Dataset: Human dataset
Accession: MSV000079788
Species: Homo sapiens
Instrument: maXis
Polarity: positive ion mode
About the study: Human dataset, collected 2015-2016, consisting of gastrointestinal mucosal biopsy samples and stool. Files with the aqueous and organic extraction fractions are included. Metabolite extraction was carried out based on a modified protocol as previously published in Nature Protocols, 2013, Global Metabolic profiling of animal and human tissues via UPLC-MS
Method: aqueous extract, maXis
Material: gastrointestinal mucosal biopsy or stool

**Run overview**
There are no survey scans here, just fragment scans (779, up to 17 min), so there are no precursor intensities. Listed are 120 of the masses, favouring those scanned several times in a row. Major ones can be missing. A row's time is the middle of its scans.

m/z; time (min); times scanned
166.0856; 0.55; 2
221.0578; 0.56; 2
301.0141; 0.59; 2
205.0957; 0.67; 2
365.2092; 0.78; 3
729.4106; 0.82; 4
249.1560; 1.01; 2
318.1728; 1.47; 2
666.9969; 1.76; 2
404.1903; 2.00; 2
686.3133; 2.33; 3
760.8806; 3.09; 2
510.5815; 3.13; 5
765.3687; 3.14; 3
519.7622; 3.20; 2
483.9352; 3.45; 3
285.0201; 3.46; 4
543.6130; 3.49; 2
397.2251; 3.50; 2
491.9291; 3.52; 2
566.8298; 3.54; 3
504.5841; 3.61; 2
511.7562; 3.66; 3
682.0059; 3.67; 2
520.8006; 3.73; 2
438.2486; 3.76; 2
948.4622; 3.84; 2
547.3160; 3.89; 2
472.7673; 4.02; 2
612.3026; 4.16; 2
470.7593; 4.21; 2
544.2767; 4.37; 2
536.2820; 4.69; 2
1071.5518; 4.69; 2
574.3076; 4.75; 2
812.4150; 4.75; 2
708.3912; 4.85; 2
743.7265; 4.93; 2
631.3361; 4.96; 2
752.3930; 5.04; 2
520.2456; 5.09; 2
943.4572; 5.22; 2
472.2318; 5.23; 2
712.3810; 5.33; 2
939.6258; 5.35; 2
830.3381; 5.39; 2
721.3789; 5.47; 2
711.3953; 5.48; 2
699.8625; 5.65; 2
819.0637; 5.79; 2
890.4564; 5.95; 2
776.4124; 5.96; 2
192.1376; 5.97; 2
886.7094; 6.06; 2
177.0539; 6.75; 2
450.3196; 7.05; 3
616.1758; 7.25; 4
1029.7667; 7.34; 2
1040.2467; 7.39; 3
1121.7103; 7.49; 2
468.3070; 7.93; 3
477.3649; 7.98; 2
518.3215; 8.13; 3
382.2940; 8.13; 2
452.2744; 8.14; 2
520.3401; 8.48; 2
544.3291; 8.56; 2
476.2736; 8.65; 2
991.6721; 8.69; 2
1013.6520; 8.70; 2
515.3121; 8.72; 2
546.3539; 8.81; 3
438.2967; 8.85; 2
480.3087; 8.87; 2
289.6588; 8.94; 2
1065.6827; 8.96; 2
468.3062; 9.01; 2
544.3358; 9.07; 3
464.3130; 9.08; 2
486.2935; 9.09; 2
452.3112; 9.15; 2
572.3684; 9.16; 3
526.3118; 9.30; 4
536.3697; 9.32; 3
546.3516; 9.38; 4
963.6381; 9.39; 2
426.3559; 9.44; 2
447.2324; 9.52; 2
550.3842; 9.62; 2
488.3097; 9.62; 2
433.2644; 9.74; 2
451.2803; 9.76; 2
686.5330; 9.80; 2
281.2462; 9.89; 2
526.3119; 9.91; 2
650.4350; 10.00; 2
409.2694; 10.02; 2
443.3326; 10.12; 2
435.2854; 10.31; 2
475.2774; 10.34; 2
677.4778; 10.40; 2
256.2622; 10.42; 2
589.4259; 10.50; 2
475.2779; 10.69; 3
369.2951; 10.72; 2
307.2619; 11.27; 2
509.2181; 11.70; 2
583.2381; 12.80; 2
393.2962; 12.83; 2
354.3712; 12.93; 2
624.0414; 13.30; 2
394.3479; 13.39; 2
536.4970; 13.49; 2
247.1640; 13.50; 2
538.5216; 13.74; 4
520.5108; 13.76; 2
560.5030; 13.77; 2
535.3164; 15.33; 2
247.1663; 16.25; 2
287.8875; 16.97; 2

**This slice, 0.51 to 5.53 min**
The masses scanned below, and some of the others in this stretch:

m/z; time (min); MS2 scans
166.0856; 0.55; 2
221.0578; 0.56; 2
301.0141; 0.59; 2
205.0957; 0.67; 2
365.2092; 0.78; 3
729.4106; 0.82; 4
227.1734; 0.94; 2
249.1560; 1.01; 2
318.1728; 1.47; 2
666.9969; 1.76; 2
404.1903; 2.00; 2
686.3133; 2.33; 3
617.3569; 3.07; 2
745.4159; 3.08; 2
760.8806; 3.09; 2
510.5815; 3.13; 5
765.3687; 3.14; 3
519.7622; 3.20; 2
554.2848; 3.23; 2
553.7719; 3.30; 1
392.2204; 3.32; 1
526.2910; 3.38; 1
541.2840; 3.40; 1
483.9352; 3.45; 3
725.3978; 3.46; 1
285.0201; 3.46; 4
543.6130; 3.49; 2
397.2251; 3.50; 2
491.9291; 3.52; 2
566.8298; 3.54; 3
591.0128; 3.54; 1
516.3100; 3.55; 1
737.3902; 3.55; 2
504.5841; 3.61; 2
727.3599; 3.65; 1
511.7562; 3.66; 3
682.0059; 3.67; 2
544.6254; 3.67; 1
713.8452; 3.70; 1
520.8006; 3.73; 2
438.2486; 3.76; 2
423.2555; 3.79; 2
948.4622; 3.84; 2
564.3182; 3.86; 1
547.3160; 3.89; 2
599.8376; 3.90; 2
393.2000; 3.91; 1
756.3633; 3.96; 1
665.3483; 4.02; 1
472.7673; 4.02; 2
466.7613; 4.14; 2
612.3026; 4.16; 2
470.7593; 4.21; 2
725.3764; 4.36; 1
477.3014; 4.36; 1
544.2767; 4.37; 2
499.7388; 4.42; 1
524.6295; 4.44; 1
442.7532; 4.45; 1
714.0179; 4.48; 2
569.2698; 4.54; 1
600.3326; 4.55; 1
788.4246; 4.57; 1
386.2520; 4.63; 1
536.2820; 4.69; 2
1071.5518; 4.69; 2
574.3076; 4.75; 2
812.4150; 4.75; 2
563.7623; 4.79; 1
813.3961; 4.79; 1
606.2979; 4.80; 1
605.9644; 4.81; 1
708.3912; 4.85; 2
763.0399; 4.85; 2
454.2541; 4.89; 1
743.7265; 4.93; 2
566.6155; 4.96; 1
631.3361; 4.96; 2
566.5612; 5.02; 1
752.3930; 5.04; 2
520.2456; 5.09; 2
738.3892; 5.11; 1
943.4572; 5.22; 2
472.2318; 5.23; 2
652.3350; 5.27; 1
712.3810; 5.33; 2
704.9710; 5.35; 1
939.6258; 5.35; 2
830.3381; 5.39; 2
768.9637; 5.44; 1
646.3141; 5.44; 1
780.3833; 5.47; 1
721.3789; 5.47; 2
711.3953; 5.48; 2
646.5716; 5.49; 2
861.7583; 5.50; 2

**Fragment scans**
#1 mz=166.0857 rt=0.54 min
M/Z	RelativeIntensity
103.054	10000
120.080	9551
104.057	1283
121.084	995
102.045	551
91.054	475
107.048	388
Best structure, with high confidence: Phenylalanine, NC(Cc1ccccc1)C(=O)O (C9H11NO2, [M+H]+). (p = 0.93).
Possible structures for C9H11NO2 [M+H]+ (probability):
Phenylalanine, NC(Cc1ccccc1)C(=O)O 0.93
none of these 0.07
Fragment ions:
103.054: C8H7+ (loss of CH5NO2)
91.054: C7H7+ benzyl/tropylium

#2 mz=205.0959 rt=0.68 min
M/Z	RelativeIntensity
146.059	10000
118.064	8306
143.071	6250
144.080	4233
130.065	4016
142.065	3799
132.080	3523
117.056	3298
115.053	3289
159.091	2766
[M+H]+ of C11H12N2O2. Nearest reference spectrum Tryptophan, NC(Cc1c[nH]c2ccccc12)C(=O)O; the fit is partial, so an isomer is as likely.
Fragment ions:
159.091: C10H11N2+ (loss of CH2O2)
146.059: C9H8NO+ (loss of C2H5NO)
144.080: C10H10N+ (loss of CH3NO2)
142.065: C10H8N+ (loss of CH5NO2)
132.080: C9H10N+ (loss of C2H3NO2)
130.065: C9H8N+ (loss of C2H5NO2)
118.064: C8H8N+ (loss of C3H5NO2)
115.053: C9H7+ (loss of C2H6N2O2)

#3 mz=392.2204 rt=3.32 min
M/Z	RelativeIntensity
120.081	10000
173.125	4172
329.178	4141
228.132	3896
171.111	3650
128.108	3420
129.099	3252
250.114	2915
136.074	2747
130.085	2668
Ion formula probably C17H34N3O5S+. The call may need more than this one scan. (p = 0.56).
Fragment ions:
228.132: C10H18N3O3+
171.111: C8H15N2O2+
136.074: C8H10NO+
130.085: C6H12NO2+
128.108: C7H14NO+

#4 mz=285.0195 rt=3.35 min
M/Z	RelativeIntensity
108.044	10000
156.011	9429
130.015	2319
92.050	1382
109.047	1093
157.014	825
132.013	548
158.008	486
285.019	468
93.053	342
[M+H]+ of C10H9ClN4O2S, probably Sulfachloropyridazine, Nc1ccc(S(=O)(=O)Nc2ccc(Cl)nn2)cc1. (p = 0.76).
Possible structures for C10H9ClN4O2S [M+H]+ (probability):
Sulfachloropyridazine, Nc1ccc(S(=O)(=O)Nc2ccc(Cl)nn2)cc1 0.76
Sulfaclozine, Nc1ccc(S(=O)(=O)Nc2cncc(Cl)n2)cc1 0.04
none of these 0.20
Fragment ions:
285.019: C10H10ClN4O2S+ (precursor)
156.011: C6H6NO2S+
132.013: C4H6NO2S+
130.015: C4H5ClN3+
108.044: C6H6NO+
92.050: C6H6N+

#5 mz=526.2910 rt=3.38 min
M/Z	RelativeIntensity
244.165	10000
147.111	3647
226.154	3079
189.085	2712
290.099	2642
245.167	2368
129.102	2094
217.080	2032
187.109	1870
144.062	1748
By mass alone: 147.111 C6H15N2O2+. No formula scored well. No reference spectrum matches.

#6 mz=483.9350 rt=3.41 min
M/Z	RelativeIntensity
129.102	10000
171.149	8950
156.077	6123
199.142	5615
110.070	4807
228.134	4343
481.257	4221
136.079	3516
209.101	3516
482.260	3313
No formula scored well. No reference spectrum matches.

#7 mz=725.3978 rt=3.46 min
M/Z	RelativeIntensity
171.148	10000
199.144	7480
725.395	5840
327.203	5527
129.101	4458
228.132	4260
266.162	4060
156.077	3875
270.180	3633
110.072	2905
No formula scored well. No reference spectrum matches.

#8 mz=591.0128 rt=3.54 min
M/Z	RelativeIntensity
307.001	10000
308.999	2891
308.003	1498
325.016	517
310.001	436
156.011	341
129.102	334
Elutes with scan 4, and the two masses fit one molecule, C10H9ClN4O2S, as [M+H]+ there and [2M+Na]+ here. That would make the ion C20H18Cl2N8NaO4S2+.

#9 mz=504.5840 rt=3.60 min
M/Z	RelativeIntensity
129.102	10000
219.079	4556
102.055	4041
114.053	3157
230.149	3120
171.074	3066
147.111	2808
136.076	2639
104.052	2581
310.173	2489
By mass alone: 102.055 C4H8NO2+. No formula scored well. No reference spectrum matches.

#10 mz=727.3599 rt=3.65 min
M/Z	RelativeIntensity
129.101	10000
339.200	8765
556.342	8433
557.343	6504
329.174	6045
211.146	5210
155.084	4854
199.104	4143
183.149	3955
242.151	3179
No formula scored well. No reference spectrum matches.

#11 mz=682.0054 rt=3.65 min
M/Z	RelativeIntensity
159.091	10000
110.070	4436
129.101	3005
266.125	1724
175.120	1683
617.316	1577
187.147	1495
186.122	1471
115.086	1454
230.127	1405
By mass alone: 115.086 C5H11N2O+. No formula scored well. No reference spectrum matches.

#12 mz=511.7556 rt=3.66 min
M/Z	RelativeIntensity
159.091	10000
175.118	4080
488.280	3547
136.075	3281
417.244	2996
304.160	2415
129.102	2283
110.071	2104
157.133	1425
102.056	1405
By mass alone: 102.056 C4H8NO2+. No formula scored well. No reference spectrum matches.

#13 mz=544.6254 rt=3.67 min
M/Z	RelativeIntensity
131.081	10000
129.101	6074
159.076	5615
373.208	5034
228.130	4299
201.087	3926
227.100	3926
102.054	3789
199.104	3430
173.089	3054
By mass alone: 102.054 C4H8NO2+. No formula scored well. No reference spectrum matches.

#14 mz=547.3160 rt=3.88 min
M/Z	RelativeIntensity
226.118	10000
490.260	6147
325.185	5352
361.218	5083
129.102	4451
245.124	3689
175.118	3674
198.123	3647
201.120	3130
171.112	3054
No formula scored well. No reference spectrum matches.

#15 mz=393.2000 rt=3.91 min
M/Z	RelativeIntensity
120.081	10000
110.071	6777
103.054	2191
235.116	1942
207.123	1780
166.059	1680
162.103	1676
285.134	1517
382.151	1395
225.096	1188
No formula scored well. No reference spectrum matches.

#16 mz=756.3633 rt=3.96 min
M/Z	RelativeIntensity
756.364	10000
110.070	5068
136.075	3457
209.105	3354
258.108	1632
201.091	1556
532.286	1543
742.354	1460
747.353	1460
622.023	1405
No formula scored well. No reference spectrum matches.

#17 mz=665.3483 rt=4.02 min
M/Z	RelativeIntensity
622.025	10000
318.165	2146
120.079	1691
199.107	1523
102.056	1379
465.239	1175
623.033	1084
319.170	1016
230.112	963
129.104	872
Composition C31H49N6O10+; not identified further. This scan alone may not settle the call. Much of the strong signal is not assigned to this ion.

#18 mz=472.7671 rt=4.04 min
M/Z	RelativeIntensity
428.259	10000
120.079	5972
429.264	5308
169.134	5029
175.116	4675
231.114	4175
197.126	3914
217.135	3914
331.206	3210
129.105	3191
No formula scored well. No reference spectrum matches.

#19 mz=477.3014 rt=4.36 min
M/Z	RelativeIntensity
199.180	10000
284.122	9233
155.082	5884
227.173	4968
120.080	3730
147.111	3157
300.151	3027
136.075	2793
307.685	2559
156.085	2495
By mass alone: 147.111 C6H15N2O2+. No formula scored well. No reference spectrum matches.

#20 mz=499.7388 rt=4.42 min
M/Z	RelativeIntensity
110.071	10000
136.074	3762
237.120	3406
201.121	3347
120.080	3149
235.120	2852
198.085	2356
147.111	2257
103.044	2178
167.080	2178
By mass alone: 147.111 C6H15N2O2+. No formula scored well. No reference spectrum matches.

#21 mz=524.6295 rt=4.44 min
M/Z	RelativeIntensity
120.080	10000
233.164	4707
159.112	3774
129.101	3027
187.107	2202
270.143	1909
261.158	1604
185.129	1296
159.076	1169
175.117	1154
No formula scored well. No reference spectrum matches.

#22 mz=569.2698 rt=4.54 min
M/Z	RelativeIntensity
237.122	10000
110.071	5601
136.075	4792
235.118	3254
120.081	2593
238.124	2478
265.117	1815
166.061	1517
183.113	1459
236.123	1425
No formula scored well. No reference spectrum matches.

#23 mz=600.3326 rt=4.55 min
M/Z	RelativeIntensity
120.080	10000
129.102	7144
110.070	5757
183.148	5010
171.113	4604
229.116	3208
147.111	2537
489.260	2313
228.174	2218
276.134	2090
By mass alone: 147.111 C6H15N2O2+. No formula scored well. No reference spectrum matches.

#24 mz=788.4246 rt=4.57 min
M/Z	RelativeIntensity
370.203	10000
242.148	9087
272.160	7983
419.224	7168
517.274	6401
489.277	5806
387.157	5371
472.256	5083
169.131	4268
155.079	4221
No formula scored well. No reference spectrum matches.

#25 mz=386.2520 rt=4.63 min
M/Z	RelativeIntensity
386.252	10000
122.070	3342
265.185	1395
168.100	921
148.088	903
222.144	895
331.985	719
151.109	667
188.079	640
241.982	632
[M+H]+ of C21H31N5O2; best candidate, uncertain: buspirone, O=C1CC2(CCCC2)CC(=O)N1CCCCN1CCN(c2ncccn2)CC1.

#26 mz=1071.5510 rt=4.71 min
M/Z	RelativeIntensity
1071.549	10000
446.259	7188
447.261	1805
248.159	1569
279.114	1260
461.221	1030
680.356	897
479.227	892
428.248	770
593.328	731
[M+H]+ of C51H78N10O13S; a weak lead is CSCCC(N)C(=O)NC(Cc1ccccc1)C(=O)NC(CC(C)C)C(=O)NC(CO)C(=O)NC(Cc1ccccc1)C(=O)N1CCCC1C(=O)NC(C(=O)NC(C(=O)NC(CCCCN)C(=O)O)C(C)O)C(C)O or something close to it. (p = 0.51)

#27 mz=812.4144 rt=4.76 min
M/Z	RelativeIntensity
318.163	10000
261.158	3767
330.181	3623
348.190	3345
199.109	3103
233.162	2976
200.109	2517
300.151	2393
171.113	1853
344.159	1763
Ion formula probably C40H58N7O11+. (p = 0.69).
Possible structures for C40H57N7O11 [M+H]+ (probability):
CC(C)CC(NC(=O)C(N)Cc1ccccc1)C(=O)NC(CO)C(=O)NC(Cc1ccccc1)C(=O)N1CCCC1C(=O)NC(C(=O)NC(C(=O)O)C(C)O)C(C)O (in silico) 0.13
none of these 0.87
Fragment ions:
199.109: C9H15N2O3+
171.113: C8H15N2O2+

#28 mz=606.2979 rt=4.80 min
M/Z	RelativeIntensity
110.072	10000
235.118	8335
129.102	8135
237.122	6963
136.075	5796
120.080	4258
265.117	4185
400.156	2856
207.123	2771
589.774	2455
Ranked ion formulas (unconfirmed): C30H44N3O10+ 0.11. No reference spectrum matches.

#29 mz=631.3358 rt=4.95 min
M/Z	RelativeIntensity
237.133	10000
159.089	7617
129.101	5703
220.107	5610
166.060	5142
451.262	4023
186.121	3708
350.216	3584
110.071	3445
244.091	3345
No formula scored well. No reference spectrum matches.

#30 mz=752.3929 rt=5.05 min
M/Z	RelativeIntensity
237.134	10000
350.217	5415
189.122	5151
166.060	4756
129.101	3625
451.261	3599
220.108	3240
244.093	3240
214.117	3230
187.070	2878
No formula scored well. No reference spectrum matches.

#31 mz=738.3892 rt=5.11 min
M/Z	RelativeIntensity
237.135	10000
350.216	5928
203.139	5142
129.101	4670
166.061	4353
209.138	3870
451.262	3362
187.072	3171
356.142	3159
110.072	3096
No formula scored well. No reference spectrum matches.

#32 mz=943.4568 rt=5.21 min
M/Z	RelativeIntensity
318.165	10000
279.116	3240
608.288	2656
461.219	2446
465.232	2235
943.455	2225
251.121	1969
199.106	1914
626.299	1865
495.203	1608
Ion formula probably C45H67N8O12S+. (p = 0.62)

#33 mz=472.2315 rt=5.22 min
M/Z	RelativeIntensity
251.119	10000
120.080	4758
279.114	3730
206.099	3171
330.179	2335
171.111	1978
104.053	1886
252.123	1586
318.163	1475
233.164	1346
No formula scored well. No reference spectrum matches.

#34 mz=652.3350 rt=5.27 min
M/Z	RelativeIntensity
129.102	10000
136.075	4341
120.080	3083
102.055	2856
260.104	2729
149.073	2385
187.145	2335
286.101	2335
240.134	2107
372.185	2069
By mass alone: 102.055 C4H8NO2+. No formula scored well. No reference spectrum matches.

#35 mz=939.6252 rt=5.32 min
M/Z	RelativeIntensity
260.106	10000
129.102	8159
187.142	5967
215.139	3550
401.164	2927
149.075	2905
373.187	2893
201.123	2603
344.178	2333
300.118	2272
No formula scored well. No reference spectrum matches.

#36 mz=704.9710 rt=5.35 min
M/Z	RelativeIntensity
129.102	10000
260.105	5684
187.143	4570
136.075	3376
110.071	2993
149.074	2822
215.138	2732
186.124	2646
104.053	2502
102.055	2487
By mass alone: 102.055 C4H8NO2+. No formula scored well. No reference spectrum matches.

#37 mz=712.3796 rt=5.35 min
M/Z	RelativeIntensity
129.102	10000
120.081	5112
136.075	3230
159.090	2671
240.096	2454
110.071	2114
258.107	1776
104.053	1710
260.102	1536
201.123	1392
No formula scored well. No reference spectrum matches.

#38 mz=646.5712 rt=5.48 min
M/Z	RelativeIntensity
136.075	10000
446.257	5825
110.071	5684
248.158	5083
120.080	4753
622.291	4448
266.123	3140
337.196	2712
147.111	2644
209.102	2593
By mass alone: 147.111 C6H15N2O2+. No formula scored well. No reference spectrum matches.

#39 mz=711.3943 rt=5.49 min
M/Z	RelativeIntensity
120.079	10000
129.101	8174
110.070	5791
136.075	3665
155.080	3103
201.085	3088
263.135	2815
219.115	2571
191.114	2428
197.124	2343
No formula scored well. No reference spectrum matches.

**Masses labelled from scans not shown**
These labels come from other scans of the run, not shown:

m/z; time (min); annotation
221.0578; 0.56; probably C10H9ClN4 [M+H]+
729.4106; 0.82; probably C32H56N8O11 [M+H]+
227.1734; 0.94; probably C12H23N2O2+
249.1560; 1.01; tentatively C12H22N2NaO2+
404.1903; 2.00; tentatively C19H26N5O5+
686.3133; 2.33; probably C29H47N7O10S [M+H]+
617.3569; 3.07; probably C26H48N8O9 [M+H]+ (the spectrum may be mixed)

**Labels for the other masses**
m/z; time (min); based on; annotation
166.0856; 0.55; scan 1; Phenylalanine, C9H11NO2 [M+H]+
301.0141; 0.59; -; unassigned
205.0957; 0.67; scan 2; tentatively Tryptophan or an isomer, C11H12N2O2 [M+H]+
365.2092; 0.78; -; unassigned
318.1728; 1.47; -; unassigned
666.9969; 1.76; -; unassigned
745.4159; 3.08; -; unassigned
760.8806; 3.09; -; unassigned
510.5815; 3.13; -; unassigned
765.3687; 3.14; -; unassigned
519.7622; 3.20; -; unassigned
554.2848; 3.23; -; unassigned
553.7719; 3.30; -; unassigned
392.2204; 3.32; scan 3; tentatively C17H34N3O5S+
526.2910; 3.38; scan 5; unassigned
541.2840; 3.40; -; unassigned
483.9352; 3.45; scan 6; unassigned
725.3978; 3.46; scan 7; unassigned
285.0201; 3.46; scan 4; likely Sulfachloropyridazine, C10H9ClN4O2S [M+H]+, often an added standard
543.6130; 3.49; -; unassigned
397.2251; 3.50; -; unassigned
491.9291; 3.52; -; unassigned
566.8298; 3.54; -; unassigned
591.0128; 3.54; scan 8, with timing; probably [2M+Na]+ of the molecule that gives 285.0201 (likely Sulfachloropyridazine), often an added standard
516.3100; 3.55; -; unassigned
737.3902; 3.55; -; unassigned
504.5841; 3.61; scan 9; unassigned
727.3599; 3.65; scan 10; unassigned
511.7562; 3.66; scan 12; unassigned
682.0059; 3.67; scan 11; unassigned
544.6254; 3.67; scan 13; unassigned
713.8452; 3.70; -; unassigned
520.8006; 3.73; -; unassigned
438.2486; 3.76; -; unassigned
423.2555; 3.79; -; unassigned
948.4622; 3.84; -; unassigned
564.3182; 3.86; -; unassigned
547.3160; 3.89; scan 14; unassigned
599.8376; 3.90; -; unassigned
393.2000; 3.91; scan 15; unassigned
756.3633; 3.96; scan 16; unassigned
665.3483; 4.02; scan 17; probably C31H49N6O10+ (the spectrum may be mixed)
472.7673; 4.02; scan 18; unassigned
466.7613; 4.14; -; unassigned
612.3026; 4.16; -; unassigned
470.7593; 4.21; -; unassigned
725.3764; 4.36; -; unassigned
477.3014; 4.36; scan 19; unassigned
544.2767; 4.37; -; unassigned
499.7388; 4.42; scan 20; unassigned
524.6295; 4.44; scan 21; unassigned
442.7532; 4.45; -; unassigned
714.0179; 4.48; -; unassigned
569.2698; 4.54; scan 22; unassigned
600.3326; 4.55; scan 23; unassigned
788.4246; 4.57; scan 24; unassigned
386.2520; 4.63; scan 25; tentatively buspirone, C21H31N5O2 [M+H]+
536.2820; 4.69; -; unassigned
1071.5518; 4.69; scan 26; tentatively CSCCC(N)C(=O)NC(Cc1ccccc1)C(=O)NC(CC(C)C)C(=O)NC(CO)C(=O)NC(Cc1ccccc1)C(=O)N1CCCC1C(=O)NC(C(=O)NC(C(=O)NC(CCCCN)C(=O)O)C(C)O)C(C)O or an isomer, C51H78N10O13S [M+H]+
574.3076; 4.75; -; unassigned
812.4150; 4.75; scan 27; tentatively C40H58N7O11+
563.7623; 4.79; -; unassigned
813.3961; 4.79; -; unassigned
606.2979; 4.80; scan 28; unassigned
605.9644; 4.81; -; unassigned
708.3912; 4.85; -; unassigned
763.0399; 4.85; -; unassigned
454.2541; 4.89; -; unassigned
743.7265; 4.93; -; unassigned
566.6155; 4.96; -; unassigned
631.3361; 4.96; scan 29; unassigned
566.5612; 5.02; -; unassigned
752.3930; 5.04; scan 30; unassigned
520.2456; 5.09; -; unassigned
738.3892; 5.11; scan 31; unassigned
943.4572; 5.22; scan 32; tentatively C45H67N8O12S+
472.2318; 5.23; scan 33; unassigned
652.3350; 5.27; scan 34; unassigned
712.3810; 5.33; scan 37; unassigned
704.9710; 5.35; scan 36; unassigned
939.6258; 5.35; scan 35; unassigned
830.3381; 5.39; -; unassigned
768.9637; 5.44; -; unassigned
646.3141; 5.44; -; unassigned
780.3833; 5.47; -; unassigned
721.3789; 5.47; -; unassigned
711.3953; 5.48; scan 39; unassigned
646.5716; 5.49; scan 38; unassigned
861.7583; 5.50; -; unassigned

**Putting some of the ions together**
- At 3.46 min, 2 masses probably come from one molecule, likely Sulfachloropyridazine (C10H9ClN4O2S), often an added standard: 285.0201 [M+H]+ and 591.0128 [2M+Na]+.